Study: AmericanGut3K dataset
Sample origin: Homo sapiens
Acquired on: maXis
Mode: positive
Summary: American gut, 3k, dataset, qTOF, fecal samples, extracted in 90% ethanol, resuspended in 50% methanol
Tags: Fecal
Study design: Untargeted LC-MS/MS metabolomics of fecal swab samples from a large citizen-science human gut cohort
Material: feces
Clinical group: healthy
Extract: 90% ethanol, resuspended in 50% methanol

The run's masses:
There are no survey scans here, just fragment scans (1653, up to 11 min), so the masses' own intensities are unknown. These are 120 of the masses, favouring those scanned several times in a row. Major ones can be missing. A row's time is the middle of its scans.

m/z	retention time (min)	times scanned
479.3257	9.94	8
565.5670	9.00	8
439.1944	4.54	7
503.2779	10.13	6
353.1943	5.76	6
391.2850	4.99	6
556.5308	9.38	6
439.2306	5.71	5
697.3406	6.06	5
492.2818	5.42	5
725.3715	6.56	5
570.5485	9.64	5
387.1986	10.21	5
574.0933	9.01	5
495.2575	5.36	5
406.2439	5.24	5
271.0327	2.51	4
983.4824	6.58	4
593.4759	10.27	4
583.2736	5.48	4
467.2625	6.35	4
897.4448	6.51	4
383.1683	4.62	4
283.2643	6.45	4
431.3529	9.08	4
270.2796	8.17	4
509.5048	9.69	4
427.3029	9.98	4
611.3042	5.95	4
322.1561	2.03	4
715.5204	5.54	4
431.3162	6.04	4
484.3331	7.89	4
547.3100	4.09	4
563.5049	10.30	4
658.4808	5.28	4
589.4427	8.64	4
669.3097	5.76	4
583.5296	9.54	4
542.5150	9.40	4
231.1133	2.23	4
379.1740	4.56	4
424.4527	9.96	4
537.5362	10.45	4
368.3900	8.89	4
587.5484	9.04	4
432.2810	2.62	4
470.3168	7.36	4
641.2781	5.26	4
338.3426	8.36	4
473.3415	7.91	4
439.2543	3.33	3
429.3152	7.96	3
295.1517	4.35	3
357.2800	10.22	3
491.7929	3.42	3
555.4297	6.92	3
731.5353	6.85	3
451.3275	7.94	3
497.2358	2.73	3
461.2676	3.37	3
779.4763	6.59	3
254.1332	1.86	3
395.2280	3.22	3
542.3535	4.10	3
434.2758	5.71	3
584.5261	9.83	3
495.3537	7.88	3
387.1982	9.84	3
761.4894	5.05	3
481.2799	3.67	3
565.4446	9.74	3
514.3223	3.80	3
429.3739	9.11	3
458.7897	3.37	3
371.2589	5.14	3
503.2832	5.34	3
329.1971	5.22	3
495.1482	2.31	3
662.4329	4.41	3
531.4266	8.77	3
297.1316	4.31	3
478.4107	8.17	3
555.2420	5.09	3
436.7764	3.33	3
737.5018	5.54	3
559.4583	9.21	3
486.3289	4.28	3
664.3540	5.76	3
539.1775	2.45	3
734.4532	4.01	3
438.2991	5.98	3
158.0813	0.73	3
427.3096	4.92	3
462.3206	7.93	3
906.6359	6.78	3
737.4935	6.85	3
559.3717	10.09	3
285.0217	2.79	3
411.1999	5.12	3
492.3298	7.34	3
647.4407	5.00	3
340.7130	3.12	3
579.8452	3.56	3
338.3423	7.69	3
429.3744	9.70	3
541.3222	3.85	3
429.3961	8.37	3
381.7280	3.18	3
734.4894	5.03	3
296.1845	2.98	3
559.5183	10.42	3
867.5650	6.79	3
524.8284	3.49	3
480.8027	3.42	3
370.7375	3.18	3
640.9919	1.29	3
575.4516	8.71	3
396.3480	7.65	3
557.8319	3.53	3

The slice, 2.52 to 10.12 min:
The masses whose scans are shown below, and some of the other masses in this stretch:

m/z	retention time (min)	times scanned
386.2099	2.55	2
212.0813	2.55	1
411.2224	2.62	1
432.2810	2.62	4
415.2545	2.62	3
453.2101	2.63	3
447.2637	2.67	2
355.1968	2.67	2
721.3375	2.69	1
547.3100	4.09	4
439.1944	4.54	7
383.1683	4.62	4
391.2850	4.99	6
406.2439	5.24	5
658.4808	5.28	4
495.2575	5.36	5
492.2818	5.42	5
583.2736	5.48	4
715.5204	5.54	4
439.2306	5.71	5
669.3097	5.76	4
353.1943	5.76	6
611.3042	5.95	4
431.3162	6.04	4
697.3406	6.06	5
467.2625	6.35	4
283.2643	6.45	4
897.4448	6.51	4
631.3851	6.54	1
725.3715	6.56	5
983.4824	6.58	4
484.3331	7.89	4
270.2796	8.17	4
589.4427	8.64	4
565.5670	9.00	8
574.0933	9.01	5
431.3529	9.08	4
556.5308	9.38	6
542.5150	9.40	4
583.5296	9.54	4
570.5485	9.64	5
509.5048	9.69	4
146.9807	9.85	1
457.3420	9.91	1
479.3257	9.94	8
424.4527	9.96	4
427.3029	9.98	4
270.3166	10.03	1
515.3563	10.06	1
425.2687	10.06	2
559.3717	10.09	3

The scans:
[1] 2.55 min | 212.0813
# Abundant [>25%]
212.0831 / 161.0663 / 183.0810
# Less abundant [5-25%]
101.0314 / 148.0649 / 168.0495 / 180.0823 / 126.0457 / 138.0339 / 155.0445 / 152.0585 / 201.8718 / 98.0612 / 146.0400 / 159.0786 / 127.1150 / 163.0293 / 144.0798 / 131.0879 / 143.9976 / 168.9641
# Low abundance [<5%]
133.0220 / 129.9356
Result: Losses from the precursor: CH2O2 + H2O to 148.0649. Fragments with one fitting formula: 144.0798 C10H10N+.

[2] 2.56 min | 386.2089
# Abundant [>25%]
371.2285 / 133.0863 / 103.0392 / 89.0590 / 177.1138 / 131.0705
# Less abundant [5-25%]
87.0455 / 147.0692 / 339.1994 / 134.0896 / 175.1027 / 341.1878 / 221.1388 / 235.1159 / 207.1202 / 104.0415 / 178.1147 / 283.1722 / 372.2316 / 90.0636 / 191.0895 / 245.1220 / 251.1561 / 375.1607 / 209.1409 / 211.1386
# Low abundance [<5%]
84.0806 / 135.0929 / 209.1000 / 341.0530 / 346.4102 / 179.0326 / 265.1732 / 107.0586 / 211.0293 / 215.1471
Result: Likely magnesium adduct ion: MgC13H34N2O9+.

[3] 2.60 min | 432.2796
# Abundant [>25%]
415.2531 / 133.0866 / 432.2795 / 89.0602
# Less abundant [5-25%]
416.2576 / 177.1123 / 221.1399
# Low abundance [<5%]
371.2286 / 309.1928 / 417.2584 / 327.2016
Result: Likely Nonaethylene glycol, OCCOCCOCCOCCOCCOCCOCCOCCOCCO (C18H38O10, [M+NH4]+). Class: Organooxygen compounds.
Annotated peaks:
- m/z 432.2795 precursor
- m/z 415.2531 C18H39O10+ loss of NH3
- m/z 89.0602 C4H9O2+ (piece *CCOCCO)
Possible structures for C18H38O10 [M+NH4]+ (probability):
- Nonaethylene glycol, OCCOCCOCCOCCOCCOCCOCCOCCOCCO, p=87%
- something else, p=13%

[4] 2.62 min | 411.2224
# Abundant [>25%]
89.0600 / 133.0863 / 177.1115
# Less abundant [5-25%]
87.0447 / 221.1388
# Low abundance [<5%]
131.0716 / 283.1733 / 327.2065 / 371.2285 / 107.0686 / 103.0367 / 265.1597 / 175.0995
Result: Tentative composition C18H35O10+. This scan alone may not settle the call.
Annotated peaks:
- m/z 283.1733 C12H27O7+ loss of C6H8O3
- m/z 221.1388 C10H21O5+ loss of C8H14O5
- m/z 89.0600 C4H9O2+
- m/z 87.0447 C4H7O2+

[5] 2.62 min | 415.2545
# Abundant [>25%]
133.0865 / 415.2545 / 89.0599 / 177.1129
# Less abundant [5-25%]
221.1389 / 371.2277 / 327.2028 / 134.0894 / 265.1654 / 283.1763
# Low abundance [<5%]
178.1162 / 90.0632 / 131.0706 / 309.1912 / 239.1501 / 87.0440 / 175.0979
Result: Elutes with scan 3, and the two masses fit one molecule, C18H38O10, as [M+NH4]+ there and [M+H]+ here. [M+H]+, C18H38O10, C(COCCOCCOCCOCCOCCOCCOCCO)OCCO, Nonaethylene glycol [level 2]. Compound class: Organic oxygen compounds > Organooxygen compounds.
Annotated peaks:
- m/z 415.2545 precursor
- m/z 371.2277 C16H35O9+ loss of C2H4O
- m/z 327.2028 C14H31O8+ (piece *OCCOCCOCCOCCOCCOCCOCCO)
- m/z 309.1912 C14H29O7+ (piece *CCOCCOCCOCCOCCOCCOCCO)
- m/z 283.1763 C12H27O7+ (piece *OCCOCCOCCOCCOCCOCCO)
- m/z 265.1654 C12H25O6+ (piece *CCOCCOCCOCCOCCOCCO)
- m/z 221.1389 C10H21O5+ (piece *CCOCCOCCOCCOCCO)
- m/z 131.0706 C6H11O3+
- m/z 89.0599 C4H9O2+ (piece *CCOCCO)
- m/z 87.0440 C4H7O2+

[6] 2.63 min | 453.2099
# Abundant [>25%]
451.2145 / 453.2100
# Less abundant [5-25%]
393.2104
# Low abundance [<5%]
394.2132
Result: Appears at about the same time as scan 3, and together they fit one molecule, C18H38O10, as [M+NH4]+ there and [M+K]+ here. That would make the ion C18H38KO10+.

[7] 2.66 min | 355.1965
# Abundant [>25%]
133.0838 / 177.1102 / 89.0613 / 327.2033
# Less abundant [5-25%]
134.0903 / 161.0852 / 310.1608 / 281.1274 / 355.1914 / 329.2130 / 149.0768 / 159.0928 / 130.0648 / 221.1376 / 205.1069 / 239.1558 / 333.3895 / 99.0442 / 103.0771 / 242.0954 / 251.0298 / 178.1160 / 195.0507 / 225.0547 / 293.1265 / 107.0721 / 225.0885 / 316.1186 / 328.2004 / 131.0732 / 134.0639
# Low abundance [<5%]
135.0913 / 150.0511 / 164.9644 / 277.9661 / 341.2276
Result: Tentative composition C15H31O9+. This scan alone may not settle the call. Much of the strong signal is not assigned to this ion.

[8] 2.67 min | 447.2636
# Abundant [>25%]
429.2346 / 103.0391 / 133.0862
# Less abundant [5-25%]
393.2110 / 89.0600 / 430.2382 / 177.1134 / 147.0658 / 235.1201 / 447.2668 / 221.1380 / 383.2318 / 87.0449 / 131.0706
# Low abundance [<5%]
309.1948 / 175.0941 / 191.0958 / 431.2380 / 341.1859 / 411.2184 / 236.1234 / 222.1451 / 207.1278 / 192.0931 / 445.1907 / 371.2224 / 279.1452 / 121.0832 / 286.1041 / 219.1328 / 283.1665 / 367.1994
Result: Fragments with one fitting formula: 131.0706 C6H11O3+, 103.0391 C4H7O3+, 89.0600 C4H9O2+, 87.0449 C4H7O2+. Commonly read as 89.0600 (polyethylene glycol unit), though other structures fit.

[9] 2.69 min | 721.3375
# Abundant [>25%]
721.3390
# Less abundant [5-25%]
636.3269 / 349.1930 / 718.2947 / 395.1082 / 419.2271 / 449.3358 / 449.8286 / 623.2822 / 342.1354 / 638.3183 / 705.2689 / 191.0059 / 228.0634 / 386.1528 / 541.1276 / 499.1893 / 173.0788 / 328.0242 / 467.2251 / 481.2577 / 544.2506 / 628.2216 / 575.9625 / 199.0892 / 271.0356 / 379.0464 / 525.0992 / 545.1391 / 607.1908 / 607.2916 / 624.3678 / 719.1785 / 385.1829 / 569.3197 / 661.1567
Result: Tentative composition C43H46N4NaO5+. Another ion of the same compound would help confirm this.
Annotated peaks:
- m/z 721.3390 precursor
- m/z 638.3183 C39H43N4NaO3+•
- m/z 607.1908 C35H28N4NaO5+ loss of C8H18
- m/z 544.2506 C36H34NO4+ loss of C7H12N3NaO
- m/z 385.1829 C18H26N4NaO4+
- m/z 228.0634 C11H11NNaO3+
- m/z 191.0059 C6H4N2NaO4+

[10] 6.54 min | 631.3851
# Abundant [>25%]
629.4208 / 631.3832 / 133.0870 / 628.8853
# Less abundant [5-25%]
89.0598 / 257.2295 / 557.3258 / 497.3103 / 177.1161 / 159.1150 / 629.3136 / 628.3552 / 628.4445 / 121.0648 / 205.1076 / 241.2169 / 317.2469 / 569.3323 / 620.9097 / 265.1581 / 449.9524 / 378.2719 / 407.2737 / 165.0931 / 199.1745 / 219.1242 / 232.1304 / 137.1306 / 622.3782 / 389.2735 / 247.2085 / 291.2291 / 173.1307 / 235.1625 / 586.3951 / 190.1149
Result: Fragments with one fitting formula: 121.0648 C8H9O+, 89.0598 C4H9O2+. Commonly read as 89.0598 (polyethylene glycol unit), though other structures fit.

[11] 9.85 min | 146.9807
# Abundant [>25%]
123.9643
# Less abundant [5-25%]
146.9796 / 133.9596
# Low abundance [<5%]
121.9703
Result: Likely inorganic or metal-containing ion.

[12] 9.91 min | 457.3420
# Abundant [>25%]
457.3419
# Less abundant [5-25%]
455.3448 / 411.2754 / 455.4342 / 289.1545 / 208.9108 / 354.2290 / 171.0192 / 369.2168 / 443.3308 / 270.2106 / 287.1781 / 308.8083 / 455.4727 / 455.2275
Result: Tentative composition C28H45N2O3+. This scan alone may not settle the call.

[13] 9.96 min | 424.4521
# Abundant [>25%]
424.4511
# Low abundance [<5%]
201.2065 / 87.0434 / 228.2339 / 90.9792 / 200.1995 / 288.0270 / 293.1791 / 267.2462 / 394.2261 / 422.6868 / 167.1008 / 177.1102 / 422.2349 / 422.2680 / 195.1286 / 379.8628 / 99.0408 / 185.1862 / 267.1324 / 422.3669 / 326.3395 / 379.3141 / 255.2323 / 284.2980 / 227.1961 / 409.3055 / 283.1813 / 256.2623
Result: Tentative composition C28H58NO+.

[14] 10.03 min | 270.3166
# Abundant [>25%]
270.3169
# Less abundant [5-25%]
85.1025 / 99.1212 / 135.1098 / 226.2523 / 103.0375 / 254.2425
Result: Tentative composition C18H40N+.

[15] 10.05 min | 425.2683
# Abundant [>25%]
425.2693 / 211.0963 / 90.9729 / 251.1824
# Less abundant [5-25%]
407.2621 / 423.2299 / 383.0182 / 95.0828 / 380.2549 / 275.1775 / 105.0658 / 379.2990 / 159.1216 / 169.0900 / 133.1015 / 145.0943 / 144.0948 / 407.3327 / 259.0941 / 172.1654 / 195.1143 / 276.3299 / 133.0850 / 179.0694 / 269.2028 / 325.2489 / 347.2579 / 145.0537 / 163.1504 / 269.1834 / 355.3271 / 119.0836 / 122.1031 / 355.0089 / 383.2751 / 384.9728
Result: Tentative composition C27H37O4+. Much of the strong signal is not assigned to this ion.

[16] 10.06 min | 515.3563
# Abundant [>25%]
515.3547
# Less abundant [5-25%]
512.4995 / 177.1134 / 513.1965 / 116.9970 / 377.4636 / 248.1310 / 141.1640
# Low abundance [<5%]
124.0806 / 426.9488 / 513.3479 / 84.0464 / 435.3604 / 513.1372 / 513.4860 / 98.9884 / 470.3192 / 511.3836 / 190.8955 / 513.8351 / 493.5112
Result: Tentative composition C28H51O8+. This scan alone may not settle the call.

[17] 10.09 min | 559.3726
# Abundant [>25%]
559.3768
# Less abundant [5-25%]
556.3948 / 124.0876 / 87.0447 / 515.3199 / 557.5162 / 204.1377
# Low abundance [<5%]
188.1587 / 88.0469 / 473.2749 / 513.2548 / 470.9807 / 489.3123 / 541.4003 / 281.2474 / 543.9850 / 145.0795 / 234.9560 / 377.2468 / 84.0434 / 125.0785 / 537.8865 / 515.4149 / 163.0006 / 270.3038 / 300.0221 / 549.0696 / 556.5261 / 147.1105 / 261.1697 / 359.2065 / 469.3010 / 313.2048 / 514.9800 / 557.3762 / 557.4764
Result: Fragments with one fitting formula: 87.0447 C4H7O2+, 84.0434 C4H6NO+. Commonly read as 84.0434 (glutamate or glutamine fragment), though other structures fit.

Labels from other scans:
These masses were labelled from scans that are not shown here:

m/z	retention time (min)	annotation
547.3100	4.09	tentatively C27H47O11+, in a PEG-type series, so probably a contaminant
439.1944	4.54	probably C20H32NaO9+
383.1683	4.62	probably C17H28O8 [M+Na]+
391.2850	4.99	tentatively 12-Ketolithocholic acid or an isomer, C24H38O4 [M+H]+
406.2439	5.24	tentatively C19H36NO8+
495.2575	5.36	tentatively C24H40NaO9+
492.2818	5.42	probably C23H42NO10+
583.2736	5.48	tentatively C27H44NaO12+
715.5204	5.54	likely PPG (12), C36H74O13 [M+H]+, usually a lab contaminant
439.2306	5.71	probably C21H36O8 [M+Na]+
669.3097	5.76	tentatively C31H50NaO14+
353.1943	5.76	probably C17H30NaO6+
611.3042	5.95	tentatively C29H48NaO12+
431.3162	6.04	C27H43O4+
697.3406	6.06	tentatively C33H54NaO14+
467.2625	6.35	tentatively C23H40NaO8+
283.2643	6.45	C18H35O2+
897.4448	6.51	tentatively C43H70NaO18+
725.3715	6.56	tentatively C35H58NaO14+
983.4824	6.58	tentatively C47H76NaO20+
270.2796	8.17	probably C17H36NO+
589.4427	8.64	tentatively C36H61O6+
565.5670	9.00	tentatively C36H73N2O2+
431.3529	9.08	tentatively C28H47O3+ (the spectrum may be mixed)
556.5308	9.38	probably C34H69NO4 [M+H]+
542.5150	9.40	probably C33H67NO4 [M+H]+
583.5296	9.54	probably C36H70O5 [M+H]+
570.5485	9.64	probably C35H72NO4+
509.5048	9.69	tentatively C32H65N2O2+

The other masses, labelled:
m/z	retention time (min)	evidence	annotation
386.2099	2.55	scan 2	probably a magnesium adduct ion
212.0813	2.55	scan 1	unassigned
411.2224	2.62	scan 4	tentatively C18H35O10+
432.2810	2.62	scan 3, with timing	probably [M+NH4]+ of the molecule that gives 415.2545 (putatively Nonaethylene glycol), usually a lab contaminant
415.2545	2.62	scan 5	putatively Nonaethylene glycol, C18H38O10 [M+H]+, usually a lab contaminant
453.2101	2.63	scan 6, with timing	probably [M+K]+ of the molecule that gives 415.2545 (putatively Nonaethylene glycol), usually a lab contaminant
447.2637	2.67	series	likely an ethoxylated polymer, in a series with steps of C2H4O
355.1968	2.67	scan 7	tentatively C15H31O9+ (the spectrum may be mixed)
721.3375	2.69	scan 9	tentatively C43H46N4NaO5+
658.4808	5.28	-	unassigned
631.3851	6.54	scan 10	unassigned
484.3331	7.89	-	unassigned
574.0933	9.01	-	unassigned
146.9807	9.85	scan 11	probably an inorganic or metal-containing ion
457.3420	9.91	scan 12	tentatively C28H45N2O3+
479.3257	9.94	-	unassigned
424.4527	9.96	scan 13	tentatively C28H58NO+
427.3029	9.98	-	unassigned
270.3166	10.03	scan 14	tentatively C18H40N+
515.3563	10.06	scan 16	tentatively C28H51O8+
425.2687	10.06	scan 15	tentatively C27H37O4+ (the spectrum may be mixed)
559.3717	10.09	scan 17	unassigned

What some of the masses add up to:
- At 2.62 min, 3 masses probably come from one molecule, putatively Nonaethylene glycol (C18H38O10), usually a lab contaminant: 415.2545 [M+H]+, 432.2810 [M+NH4]+ and 453.2101 [M+K]+.